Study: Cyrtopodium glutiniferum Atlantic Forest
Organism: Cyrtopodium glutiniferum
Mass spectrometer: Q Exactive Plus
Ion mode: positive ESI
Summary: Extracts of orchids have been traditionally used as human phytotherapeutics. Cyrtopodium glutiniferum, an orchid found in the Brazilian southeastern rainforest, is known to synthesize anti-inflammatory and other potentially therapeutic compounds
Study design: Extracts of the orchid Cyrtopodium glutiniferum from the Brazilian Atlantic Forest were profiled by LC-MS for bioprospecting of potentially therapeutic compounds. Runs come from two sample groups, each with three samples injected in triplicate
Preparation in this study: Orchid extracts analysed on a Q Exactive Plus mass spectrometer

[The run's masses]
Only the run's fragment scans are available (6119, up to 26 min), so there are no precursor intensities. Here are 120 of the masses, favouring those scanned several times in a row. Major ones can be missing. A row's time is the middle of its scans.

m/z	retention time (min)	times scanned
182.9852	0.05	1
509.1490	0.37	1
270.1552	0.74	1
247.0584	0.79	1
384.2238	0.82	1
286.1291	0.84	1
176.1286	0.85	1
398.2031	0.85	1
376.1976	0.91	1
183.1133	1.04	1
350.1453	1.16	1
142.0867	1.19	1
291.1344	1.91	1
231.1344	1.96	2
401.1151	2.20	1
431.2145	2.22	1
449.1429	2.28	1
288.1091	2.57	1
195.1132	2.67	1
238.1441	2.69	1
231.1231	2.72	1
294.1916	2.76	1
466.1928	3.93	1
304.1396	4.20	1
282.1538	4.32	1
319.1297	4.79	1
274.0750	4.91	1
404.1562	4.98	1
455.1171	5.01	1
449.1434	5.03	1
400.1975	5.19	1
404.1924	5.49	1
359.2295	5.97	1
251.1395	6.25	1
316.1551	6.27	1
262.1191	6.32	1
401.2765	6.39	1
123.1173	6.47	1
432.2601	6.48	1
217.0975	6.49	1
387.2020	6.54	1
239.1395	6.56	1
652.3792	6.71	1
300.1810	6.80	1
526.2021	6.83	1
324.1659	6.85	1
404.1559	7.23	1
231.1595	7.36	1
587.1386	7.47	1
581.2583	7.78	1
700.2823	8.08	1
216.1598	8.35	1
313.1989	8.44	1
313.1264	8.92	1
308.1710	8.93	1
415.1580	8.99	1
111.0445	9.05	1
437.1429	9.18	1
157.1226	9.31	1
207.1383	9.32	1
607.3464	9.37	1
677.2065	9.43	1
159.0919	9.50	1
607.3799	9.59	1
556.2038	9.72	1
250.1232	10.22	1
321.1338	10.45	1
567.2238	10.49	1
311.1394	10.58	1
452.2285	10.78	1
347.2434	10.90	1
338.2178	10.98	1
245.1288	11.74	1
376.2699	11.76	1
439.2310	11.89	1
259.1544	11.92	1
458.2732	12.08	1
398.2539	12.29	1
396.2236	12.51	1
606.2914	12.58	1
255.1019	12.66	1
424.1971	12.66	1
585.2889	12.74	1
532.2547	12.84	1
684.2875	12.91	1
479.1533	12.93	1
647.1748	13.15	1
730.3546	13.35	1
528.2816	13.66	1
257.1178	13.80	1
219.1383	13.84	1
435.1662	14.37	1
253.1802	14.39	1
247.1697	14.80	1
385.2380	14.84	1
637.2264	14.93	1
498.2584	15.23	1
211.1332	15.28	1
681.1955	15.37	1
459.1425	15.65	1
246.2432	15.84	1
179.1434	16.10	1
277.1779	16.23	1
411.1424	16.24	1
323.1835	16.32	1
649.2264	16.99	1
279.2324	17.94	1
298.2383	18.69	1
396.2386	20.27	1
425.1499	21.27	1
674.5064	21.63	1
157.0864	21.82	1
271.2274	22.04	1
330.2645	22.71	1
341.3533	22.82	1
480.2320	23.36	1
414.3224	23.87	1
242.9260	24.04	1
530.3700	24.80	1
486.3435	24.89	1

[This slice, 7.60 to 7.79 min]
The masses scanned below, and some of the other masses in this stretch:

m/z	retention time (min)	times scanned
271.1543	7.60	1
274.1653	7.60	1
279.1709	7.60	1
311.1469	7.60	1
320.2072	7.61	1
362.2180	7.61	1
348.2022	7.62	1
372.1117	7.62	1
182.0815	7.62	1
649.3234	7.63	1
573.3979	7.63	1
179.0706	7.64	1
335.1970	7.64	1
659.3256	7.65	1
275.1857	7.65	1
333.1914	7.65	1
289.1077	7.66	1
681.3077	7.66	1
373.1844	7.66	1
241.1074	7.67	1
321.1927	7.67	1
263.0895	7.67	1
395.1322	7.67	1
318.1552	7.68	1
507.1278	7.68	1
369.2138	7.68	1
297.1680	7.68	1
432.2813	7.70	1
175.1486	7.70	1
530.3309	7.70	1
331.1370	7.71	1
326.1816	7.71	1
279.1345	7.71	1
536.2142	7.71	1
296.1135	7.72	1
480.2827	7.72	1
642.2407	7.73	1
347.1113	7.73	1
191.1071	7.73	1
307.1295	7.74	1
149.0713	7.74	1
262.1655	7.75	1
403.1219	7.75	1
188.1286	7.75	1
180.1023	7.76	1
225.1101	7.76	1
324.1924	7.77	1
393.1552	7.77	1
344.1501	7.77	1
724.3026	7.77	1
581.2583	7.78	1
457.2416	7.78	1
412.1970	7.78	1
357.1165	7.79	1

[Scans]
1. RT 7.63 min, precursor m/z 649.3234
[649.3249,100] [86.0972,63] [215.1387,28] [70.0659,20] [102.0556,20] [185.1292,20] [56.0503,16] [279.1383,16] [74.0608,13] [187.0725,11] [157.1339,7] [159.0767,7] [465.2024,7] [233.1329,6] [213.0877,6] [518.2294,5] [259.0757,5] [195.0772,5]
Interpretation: By mass alone: 102.0556 C4H8NO2+, 86.0972 C5H12N+, 74.0608 C3H8NO+, 70.0659 C4H8N+, 56.0503 C3H6N+. Formula: undetermined. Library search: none.

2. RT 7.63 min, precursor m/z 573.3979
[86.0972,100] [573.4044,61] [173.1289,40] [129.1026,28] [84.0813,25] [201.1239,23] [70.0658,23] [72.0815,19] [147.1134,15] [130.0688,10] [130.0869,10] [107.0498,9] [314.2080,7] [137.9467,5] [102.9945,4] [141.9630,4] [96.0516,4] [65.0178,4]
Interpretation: By mass alone: 147.1134 C6H15N2O2+, 130.0869 C6H12NO2+, 129.1026 C6H13N2O+, 107.0498 C7H7O+, 86.0972 C5H12N+, 84.0813 C5H10N+, 72.0815 C4H10N+, 70.0658 C4H8N+. Tentative formulas, best first: C27H53N6O7+ 0.13. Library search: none.

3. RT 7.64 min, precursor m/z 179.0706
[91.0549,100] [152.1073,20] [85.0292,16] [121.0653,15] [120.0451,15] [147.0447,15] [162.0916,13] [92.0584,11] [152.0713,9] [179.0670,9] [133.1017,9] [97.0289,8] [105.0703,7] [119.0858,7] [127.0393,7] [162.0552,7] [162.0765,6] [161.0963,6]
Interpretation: Likely formula C10H10O3 ([M+H]+, ion C10H11O3+). Estimated probability 0.77.
Annotated peaks:
  147.0447 C9H7O2+ loss of CH4O
  127.0393 C6H7O3+ loss of C4H4
  121.0653 C8H9O+ loss of C2H2O2
  105.0703 C8H9+ loss of C2H2O3
  97.0289 C5H5O2+ loss of C5H6O
  91.0549 C7H7+ loss of C3H4O3
  85.0292 C4H5O2+ loss of C6H6O

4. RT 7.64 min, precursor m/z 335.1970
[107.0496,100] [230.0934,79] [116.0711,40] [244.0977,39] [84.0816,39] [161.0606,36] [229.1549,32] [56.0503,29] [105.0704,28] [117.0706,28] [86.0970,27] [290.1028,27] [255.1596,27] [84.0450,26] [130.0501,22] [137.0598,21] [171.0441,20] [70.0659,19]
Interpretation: By mass alone: 117.0706 C9H9+, 116.0711 C5H10NO2+, 107.0496 C7H7O+, 105.0704 C8H9+, 86.0970 C5H12N+, 84.0816 C5H10N+, 84.0450 C4H6NO+, 70.0659 C4H8N+, 56.0503 C3H6N+. Formula: undetermined. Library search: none.

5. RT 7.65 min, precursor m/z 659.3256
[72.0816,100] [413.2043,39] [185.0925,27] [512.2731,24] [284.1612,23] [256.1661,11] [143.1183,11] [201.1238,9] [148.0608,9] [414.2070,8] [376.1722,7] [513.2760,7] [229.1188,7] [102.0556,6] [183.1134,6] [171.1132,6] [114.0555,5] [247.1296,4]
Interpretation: Likely formula C28H46N6O12 ([M+H]+, ion C28H47N6O12+). Estimated probability 0.99. Likely class: Carboxylic acids and derivatives.
Annotated peaks:
  284.1612 C13H22N3O4+
  256.1661 C12H22N3O3+
  229.1188 C10H17N2O4+
  201.1238 C9H17N2O3+
  185.0925 C8H13N2O3+
  183.1134 C9H15N2O2+
  171.1132 C8H15N2O2+
  148.0608 C5H10NO4+
  143.1183 C7H15N2O+
  114.0555 C5H8NO2+
  102.0556 C4H8NO2+
  72.0816 C4H10N+
Possible structures for C28H46N6O12 [M+H]+ (probability):
  0.12 CC(=O)NC(C)C(=O)NC(C)C(=O)NC(C(=O)NC(CCC(=O)O)C(=O)NC(C(=O)NC(CCC(=O)O)C(=O)O)C(C)C)C(C)C (in silico)
  0.88 none of these

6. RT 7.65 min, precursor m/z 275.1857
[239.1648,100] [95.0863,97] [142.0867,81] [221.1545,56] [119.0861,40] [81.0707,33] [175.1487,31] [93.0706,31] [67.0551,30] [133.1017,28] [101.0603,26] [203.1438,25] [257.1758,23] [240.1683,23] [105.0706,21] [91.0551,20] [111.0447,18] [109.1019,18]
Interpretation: Likely formula C14H26O5 ([M+H]+, ion C14H27O5+). Estimated probability 0.98. Likely class: Fatty Acyls.
Annotated peaks:
  257.1758 C14H25O4+ loss of H2O
  239.1648 C14H23O3+ loss of 2 H2O
  221.1545 C14H21O2+ loss of 3 H2O
  203.1438 C14H19O+
  175.1487 C13H19+
  133.1017 C10H13+
  119.0861 C9H11+
  111.0447 C6H7O2+
  109.1019 C8H13+
  105.0706 C8H9+
  101.0603 C5H9O2+
  95.0863 C7H11+
  93.0706 C7H9+
  91.0551 C7H7+
  81.0707 C6H9+
  67.0551 C5H7+

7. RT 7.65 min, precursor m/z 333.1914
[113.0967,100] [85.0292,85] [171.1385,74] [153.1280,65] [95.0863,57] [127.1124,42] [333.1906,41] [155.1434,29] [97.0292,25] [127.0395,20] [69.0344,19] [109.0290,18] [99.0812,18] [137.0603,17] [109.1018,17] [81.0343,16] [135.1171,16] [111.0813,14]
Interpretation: Ion formula C16H29O7+; adduct and structure open. Estimated probability 1.00.
Annotated peaks:
  333.1906 C16H29O7+ (precursor)
  171.1385 C10H19O2+
  155.1434 C10H19O+
  153.1280 C10H17O+
  137.0603 C8H9O2+
  135.1171 C10H15+
  127.1124 C8H15O+
  127.0395 C6H7O3+
  113.0967 C7H13O+
  111.0813 C7H11O+
  109.1018 C8H13+
  109.0290 C6H5O2+
  99.0812 C6H11O+
  97.0292 C5H5O2+
  95.0863 C7H11+
  85.0292 C4H5O2+
  81.0343 C5H5O+
  69.0344 C4H5O+

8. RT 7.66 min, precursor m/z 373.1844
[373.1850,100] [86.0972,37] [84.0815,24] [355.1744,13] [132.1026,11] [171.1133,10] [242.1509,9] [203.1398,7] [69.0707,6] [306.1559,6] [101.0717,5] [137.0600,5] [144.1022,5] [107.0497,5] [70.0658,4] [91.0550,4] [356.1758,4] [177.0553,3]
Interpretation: Precursor loses H2O to 355.1744. By mass alone: 171.1133 C8H15N2O2+, 144.1022 C7H14NO2+, 132.1026 C6H14NO2+, 107.0497 C7H7O+, 101.0717 C4H9N2O+, 91.0550 C7H7+, 86.0972 C5H12N+, 84.0815 C5H10N+, 70.0658 C4H8N+, 69.0707 C5H9+. Tentative formulas, best first: C14H25N6O6+ 0.35. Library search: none.

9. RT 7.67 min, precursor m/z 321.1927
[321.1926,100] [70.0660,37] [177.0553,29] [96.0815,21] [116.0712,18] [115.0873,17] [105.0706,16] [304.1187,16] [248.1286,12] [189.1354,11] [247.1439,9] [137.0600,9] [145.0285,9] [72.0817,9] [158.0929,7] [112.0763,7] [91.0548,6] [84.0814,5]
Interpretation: Ion formula probably C16H25N4O3+. This ion alone may not settle the call. Estimated probability 0.63.
Annotated peaks:
  321.1926 C16H25N4O3+ (precursor)
  248.1286 C14H18NO3+ loss of C2H7N3
  189.1354 C7H17N4O2+
  177.0553 C10H9O3+
  158.0929 C6H12N3O2+
  145.0285 C9H5O2+
  137.0600 C8H9O2+
  116.0712 C5H10NO2+
  115.0873 C5H11N2O+
  112.0763 C6H10NO+
  105.0706 C8H9+
  96.0815 C6H10N+
  91.0548 C7H7+
  84.0814 C5H10N+
  72.0817 C4H10N+
  70.0660 C4H8N+

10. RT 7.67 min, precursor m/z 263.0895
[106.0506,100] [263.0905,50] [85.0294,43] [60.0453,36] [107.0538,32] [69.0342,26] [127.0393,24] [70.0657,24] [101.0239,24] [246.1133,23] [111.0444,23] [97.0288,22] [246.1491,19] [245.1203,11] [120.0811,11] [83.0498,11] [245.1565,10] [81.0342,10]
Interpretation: By mass alone: 127.0393 C6H7O3+, 120.0811 C8H10N+, 111.0444 C6H7O2+, 106.0506 C3H8NO3+, 101.0239 C4H5O3+, 97.0288 C5H5O2+, 85.0294 C4H5O2+, 83.0498 C5H7O+, 81.0342 C5H5O+, 70.0657 C4H8N+, 69.0342 C4H5O+. Formula: undetermined. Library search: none.

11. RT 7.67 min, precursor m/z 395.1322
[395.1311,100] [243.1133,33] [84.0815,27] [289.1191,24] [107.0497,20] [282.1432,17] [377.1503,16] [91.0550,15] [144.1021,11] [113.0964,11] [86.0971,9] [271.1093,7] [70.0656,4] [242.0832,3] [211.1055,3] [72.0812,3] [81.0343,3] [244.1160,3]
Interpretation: By mass alone: 113.0964 C7H13O+, 107.0497 C7H7O+, 91.0550 C7H7+, 86.0971 C5H12N+, 84.0815 C5H10N+, 81.0343 C5H5O+, 72.0812 C4H10N+, 70.0656 C4H8N+. Formula: undetermined. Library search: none.

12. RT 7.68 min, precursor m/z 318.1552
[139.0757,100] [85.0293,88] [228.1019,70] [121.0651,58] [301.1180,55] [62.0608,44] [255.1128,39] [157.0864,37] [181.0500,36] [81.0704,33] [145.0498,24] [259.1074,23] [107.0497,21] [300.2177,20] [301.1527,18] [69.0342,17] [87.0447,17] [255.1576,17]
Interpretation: Ion formula C14H24NO7+; adduct and structure open. Estimated probability 1.00.
Annotated peaks:
  301.1527 C14H23NO6+•
  259.1074 C11H17NO6+•
  157.0864 C8H13O3+
  145.0498 C6H9O4+
  139.0757 C8H11O2+
  121.0651 C8H9O+
  107.0497 C7H7O+
  87.0447 C4H7O2+
  85.0293 C4H5O2+
  81.0704 C6H9+
  69.0342 C4H5O+

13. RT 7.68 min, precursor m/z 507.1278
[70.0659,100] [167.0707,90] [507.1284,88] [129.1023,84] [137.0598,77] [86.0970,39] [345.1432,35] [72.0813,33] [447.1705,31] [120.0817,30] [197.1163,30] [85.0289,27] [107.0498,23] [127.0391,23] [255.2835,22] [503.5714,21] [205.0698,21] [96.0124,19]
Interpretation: By mass alone: 120.0817 C8H10N+, 107.0498 C7H7O+, 86.0970 C5H12N+, 85.0289 C4H5O2+, 72.0813 C4H10N+, 70.0659 C4H8N+. Formula: undetermined. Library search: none.

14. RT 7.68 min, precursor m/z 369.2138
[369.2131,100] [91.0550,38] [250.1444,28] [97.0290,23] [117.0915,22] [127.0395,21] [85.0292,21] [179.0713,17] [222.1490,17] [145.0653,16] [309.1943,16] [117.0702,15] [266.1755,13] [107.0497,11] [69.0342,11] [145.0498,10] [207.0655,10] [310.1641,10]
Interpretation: Precursor loses C2H4O2 to 309.1943. By mass alone: 127.0395 C6H7O3+, 117.0915 C6H13O2+, 117.0702 C9H9+, 107.0497 C7H7O+, 97.0290 C5H5O2+, 91.0550 C7H7+, 85.0292 C4H5O2+, 69.0342 C4H5O+. Tentative formulas, best first: C17H29N4O5+ 0.41. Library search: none.

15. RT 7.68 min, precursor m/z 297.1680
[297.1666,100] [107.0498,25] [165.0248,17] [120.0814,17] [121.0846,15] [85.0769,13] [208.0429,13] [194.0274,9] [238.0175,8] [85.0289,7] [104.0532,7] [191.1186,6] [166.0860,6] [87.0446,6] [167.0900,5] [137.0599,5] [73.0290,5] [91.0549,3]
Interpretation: Comes out with scan 6, and together they fit one molecule, C14H26O5, as [M+H]+ there and [M+Na]+ here. Without that clue: By mass alone: 120.0814 C8H10N+, 91.0549 C7H7+, 87.0446 C4H7O2+, 85.0769 C4H9N2+, 85.0289 C4H5O2+, 73.0290 C3H5O2+. Formula: undetermined. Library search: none.

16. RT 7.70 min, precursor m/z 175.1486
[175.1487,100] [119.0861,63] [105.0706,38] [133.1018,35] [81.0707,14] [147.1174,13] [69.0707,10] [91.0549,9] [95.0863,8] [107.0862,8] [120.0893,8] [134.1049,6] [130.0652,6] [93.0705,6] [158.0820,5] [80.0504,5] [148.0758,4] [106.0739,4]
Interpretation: Ion formula C13H19+; adduct and structure open. Estimated probability 1.00.
Annotated peaks:
  175.1487 C13H19+ (precursor)
  147.1174 C11H15+ loss of C2H4
  133.1018 C10H13+ loss of C3H6
  119.0861 C9H11+ loss of C4H8
  107.0862 C8H11+ loss of C5H8
  105.0706 C8H9+ loss of C5H10
  95.0863 C7H11+ loss of C6H8
  93.0705 C7H9+ loss of C6H10
  91.0549 C7H7+ loss of C6H12
  81.0707 C6H9+ loss of C7H10
  69.0707 C5H9+
Possible structures for C13H20O [M+H-H2O]+ (probability):
  0.12 2,5,5-trimethyl-1,3,6,7-tetrahydronaphthalen-2-ol, CC1(O)CC=C2C(=CCCC2(C)C)C1
  0.03 CC1=CC2=CC(O)CC(C)(C)C2CC1 (in silico)
  0.85 none of these

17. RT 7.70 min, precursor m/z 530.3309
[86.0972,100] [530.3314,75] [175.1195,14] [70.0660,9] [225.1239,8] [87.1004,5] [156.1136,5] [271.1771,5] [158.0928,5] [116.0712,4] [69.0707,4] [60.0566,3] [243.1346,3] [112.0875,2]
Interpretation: Ion formula C23H44N7O7+; adduct and structure open. Estimated probability 0.97.
Annotated peaks:
  530.3314 C23H44N7O7+ (precursor)
  271.1771 C12H23N4O3+
  225.1239 C11H17N2O3+
  175.1195 C6H15N4O2+
  158.0928 C6H12N3O2+
  156.1136 C7H14N3O+
  116.0712 C5H10NO2+
  86.0972 C5H12N+
  70.0660 C4H8N+
  69.0707 C5H9+

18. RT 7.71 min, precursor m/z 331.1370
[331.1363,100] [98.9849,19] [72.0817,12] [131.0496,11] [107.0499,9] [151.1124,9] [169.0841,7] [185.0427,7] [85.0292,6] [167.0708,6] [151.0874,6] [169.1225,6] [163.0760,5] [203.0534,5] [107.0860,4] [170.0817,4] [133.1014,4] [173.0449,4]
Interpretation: Precursor loses C6H10O5 to 169.0841. By mass alone: 170.0817 C8H12NO3+, 151.1124 C10H15O+, 151.0874 C8H11N2O+, 131.0496 C9H7O+, 107.0860 C8H11+, 107.0499 C7H7O+, 85.0292 C4H5O2+, 72.0817 C4H10N+. Formula: undetermined. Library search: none.

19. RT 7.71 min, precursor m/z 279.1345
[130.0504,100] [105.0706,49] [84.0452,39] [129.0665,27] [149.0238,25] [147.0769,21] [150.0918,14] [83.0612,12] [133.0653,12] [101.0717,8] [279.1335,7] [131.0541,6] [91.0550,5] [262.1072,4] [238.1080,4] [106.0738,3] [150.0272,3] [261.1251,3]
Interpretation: Likely formula C14H18N2O4 ([M+H]+, ion C14H19N2O4+). Estimated probability 0.95. Likely class: Carboxylic acids and derivatives.
Annotated peaks:
  279.1335 C14H19N2O4+ (precursor)
  150.0918 C9H12NO+
  149.0238 C8H5O3+
  147.0769 C5H11N2O3+
  133.0653 C9H9O+
  130.0504 C5H8NO3+
  129.0665 C5H9N2O2+
  105.0706 C8H9+
  101.0717 C4H9N2O+
  91.0550 C7H7+
  84.0452 C4H6NO+
  83.0612 C4H7N2+

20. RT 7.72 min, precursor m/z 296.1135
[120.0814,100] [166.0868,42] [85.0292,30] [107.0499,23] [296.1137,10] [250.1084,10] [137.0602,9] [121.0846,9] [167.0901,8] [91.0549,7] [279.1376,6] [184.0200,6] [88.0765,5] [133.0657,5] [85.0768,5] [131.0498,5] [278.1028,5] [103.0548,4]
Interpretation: Likely formula C14H17NO6 ([M+H]+, ion C14H18NO6+). Estimated probability 0.94. Likely class: Carboxylic acids and derivatives.
Annotated peaks:
  296.1137 C14H18NO6+ (precursor)
  250.1084 C13H16NO4+ loss of CH2O2
  166.0868 C9H12NO2+
  137.0602 C8H9O2+
  133.0657 C9H9O+
  131.0498 C9H7O+
  120.0814 C8H10N+
  107.0499 C7H7O+
  103.0548 C8H7+
  91.0549 C7H7+
  88.0765 C4H10NO+
  85.0292 C4H5O2+
Possible structures for C14H17NO6 [M+H]+ (probability):
  0.20 O=C(CCC(O)C(=O)O)NC(Cc1ccccc1)C(=O)O (in silico)
  0.03 2-[[(1R)-1-carboxy-2-phenylethyl]amino]pentanedioic acid, O=C(O)CCC(NC(Cc1ccccc1)C(=O)O)C(=O)O
  0.77 none of these

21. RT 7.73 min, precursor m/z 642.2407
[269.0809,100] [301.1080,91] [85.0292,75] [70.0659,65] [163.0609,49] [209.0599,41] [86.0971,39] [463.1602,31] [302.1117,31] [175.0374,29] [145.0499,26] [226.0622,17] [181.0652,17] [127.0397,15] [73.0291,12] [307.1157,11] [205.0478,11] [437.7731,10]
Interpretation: Ion formula C29H40NO15+; adduct and structure open. Estimated probability 0.99.
Annotated peaks:
  301.1080 C17H17O5+
  209.0599 C14H9O2+
  181.0652 C13H9O+
  163.0609 C6H11O5+
  145.0499 C6H9O4+
  127.0397 C6H7O3+
  85.0292 C4H5O2+
  73.0291 C3H5O2+

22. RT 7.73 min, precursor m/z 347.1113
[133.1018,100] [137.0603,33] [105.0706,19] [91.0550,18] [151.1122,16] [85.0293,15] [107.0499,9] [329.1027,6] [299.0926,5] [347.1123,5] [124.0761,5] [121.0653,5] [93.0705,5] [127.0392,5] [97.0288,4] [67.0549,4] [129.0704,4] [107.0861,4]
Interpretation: Likely formula C13H24O8 ([M+K]+, ion C13H24KO8+). This ion alone may not settle the call. Estimated probability 0.80.
Annotated peaks:
  347.1123 C13H24KO8+ (precursor)
  151.1122 C10H15O+
  137.0603 C8H9O2+
  133.1018 C10H13+
  129.0704 C10H9+
  127.0392 C6H7O3+
  121.0653 C8H9O+
  107.0499 C7H7O+
  105.0706 C8H9+
  97.0288 C5H5O2+
  93.0705 C7H9+
  91.0550 C7H7+
  85.0293 C4H5O2+
  67.0549 C5H7+

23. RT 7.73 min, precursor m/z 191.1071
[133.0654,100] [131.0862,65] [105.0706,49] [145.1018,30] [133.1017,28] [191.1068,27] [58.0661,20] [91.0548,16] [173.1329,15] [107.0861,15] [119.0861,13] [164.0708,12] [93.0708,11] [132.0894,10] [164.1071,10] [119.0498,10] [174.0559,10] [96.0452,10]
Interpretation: Ion formula C12H15O2+; adduct and structure open. Estimated probability 1.00.
Annotated peaks:
  191.1068 C12H15O2+ (precursor)
  145.1018 C11H13+ loss of CH2O2
  133.1017 C10H13+ loss of C2H2O2
  133.0654 C9H9O+ loss of C3H6O
  131.0862 C10H11+ loss of C2H4O2
  119.0861 C9H11+ loss of C3H4O2
  119.0498 C8H7O+ loss of C4H8O
  107.0861 C8H11+ loss of C4H4O2
  105.0706 C8H9+ loss of C4H6O2
  93.0708 C7H9+ loss of C5H6O2
  91.0548 C7H7+

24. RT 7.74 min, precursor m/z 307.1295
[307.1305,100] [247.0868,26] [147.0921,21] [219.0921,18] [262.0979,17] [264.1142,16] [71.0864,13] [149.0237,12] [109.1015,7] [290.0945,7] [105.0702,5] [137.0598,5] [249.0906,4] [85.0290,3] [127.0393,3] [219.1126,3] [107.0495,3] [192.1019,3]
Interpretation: Ion formula probably C15H19N2O5+. This ion alone may not settle the call.

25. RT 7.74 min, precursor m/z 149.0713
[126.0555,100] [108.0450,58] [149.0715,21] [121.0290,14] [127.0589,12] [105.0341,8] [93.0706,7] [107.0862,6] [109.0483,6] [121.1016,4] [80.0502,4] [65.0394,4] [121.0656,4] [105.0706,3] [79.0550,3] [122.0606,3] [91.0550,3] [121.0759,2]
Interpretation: Ion formula probably C8H9N2O+.

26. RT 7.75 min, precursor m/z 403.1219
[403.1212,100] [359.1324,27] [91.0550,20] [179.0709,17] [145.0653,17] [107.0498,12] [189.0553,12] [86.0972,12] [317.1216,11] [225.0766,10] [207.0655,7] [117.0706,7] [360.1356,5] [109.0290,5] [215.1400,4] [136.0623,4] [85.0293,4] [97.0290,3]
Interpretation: Precursor loses CO2 to 359.1324, C3H2O3 to 317.1216. By mass alone: 136.0623 C5H6N5+, 117.0706 C9H9+, 109.0290 C6H5O2+, 107.0498 C7H7O+, 97.0290 C5H5O2+, 91.0550 C7H7+, 86.0972 C5H12N+, 85.0293 C4H5O2+. Formula: undetermined. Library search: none.

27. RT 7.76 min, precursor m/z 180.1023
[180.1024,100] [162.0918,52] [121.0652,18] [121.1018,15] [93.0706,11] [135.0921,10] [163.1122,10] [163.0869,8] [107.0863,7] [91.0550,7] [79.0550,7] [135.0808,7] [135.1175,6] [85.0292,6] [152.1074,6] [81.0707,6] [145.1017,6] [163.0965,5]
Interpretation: Ion formula C10H14NO2+; adduct and structure open. Estimated probability 0.99.
Annotated peaks:
  180.1024 C10H14NO2+ (precursor)
  162.0918 C10H12NO+ loss of H2O
  152.1074 C9H14NO+ loss of CO
  135.0808 C9H11O+ loss of CH3NO
  121.1018 C9H13+ loss of CHNO2
  121.0652 C8H9O+ loss of C2H5NO
  107.0863 C8H11+ loss of C2H3NO2
  93.0706 C7H9+ loss of C3H5NO2
  91.0550 C7H7+ loss of C3H7NO2
  85.0292 C4H5O2+ loss of C6H9N
  81.0707 C6H9+ loss of C4H5NO2
  79.0550 C6H7+

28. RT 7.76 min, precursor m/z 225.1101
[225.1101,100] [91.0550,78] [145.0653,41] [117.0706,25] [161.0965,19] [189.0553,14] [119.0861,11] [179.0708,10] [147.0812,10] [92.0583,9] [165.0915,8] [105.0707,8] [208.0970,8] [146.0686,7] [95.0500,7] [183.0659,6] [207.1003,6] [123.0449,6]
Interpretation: Likely formula C10H18O4 ([M+Na]+, ion C10H18NaO4+). Estimated probability 0.73.
Annotated peaks:
  225.1101 C10H18NaO4+ (precursor)
  207.1003 C10H16NaO3+ loss of H2O
  165.0915 C10H13O2+
  147.0812 C10H11O+
  123.0449 C7H7O2+
  119.0861 C9H11+
  117.0706 C9H9+
  105.0707 C8H9+
  95.0500 C6H7O+
  91.0550 C7H7+

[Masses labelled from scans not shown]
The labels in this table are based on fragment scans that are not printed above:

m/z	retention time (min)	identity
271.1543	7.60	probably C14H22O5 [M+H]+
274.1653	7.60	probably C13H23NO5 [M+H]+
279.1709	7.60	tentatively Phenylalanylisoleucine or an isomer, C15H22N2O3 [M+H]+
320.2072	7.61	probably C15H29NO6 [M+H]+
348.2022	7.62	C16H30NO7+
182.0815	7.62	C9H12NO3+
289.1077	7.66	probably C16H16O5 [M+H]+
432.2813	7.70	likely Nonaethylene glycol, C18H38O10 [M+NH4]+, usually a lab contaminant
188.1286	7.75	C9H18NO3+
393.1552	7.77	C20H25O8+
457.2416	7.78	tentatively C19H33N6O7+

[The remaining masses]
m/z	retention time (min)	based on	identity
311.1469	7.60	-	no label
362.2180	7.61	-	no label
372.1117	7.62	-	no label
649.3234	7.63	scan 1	no label
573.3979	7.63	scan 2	no label
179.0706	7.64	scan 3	probably C10H10O3 [M+H]+
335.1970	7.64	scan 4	no label
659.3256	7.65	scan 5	probably C28H46N6O12 [M+H]+
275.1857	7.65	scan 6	probably C14H26O5 [M+H]+
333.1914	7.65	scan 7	C16H29O7+
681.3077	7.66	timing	probably [M+Na]+ of the molecule that gives 659.3256 (C28H46N6O12)
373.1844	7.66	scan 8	no label
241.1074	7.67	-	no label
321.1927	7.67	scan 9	tentatively C16H25N4O3+
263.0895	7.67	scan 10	no label
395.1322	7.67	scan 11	no label
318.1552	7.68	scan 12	C14H24NO7+
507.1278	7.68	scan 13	no label
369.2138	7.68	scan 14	no label
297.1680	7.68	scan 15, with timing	probably [M+Na]+ of the molecule that gives 275.1857 (C14H26O5)
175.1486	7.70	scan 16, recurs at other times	C13H19+ (perhaps background, or a peak's tail)
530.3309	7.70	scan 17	C23H44N7O7+
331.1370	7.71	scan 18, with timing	probably [M+Na]+ of the molecule that gives 347.1113 (C13H24O8)
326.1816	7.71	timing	probably [M+NH4]+ of the molecule that gives 347.1113 (C13H24O8)
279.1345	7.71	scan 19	probably C14H18N2O4 [M+H]+
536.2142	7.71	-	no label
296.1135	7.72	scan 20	probably C14H17NO6 [M+H]+
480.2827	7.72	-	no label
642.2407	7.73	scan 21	C29H40NO15+
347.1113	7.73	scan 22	probably C13H24O8 [M+K]+
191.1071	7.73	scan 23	C12H15O2+
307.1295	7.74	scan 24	tentatively C15H19N2O5+
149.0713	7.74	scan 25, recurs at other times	tentatively C8H9N2O+ (perhaps background, or a peak's tail)
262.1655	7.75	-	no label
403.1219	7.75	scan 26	no label
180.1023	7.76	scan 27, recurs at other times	C10H14NO2+ (perhaps background, or a peak's tail)
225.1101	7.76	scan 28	probably C10H18O4 [M+Na]+
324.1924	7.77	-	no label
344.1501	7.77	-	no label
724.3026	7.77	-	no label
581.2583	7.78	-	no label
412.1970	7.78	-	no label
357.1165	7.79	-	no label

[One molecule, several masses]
- At 7.65 min, 2 masses probably come from one molecule, C28H46N6O12: 659.3256 [M+H]+ and 681.3077 [M+Na]+.
- At 7.65 min, 2 masses probably come from one molecule, C14H26O5: 275.1857 [M+H]+ and 297.1680 [M+Na]+.
- At 7.73 min, 3 masses probably come from one molecule, C13H24O8: 347.1113 [M+K]+, 331.1370 [M+Na]+ and 326.1816 [M+NH4]+.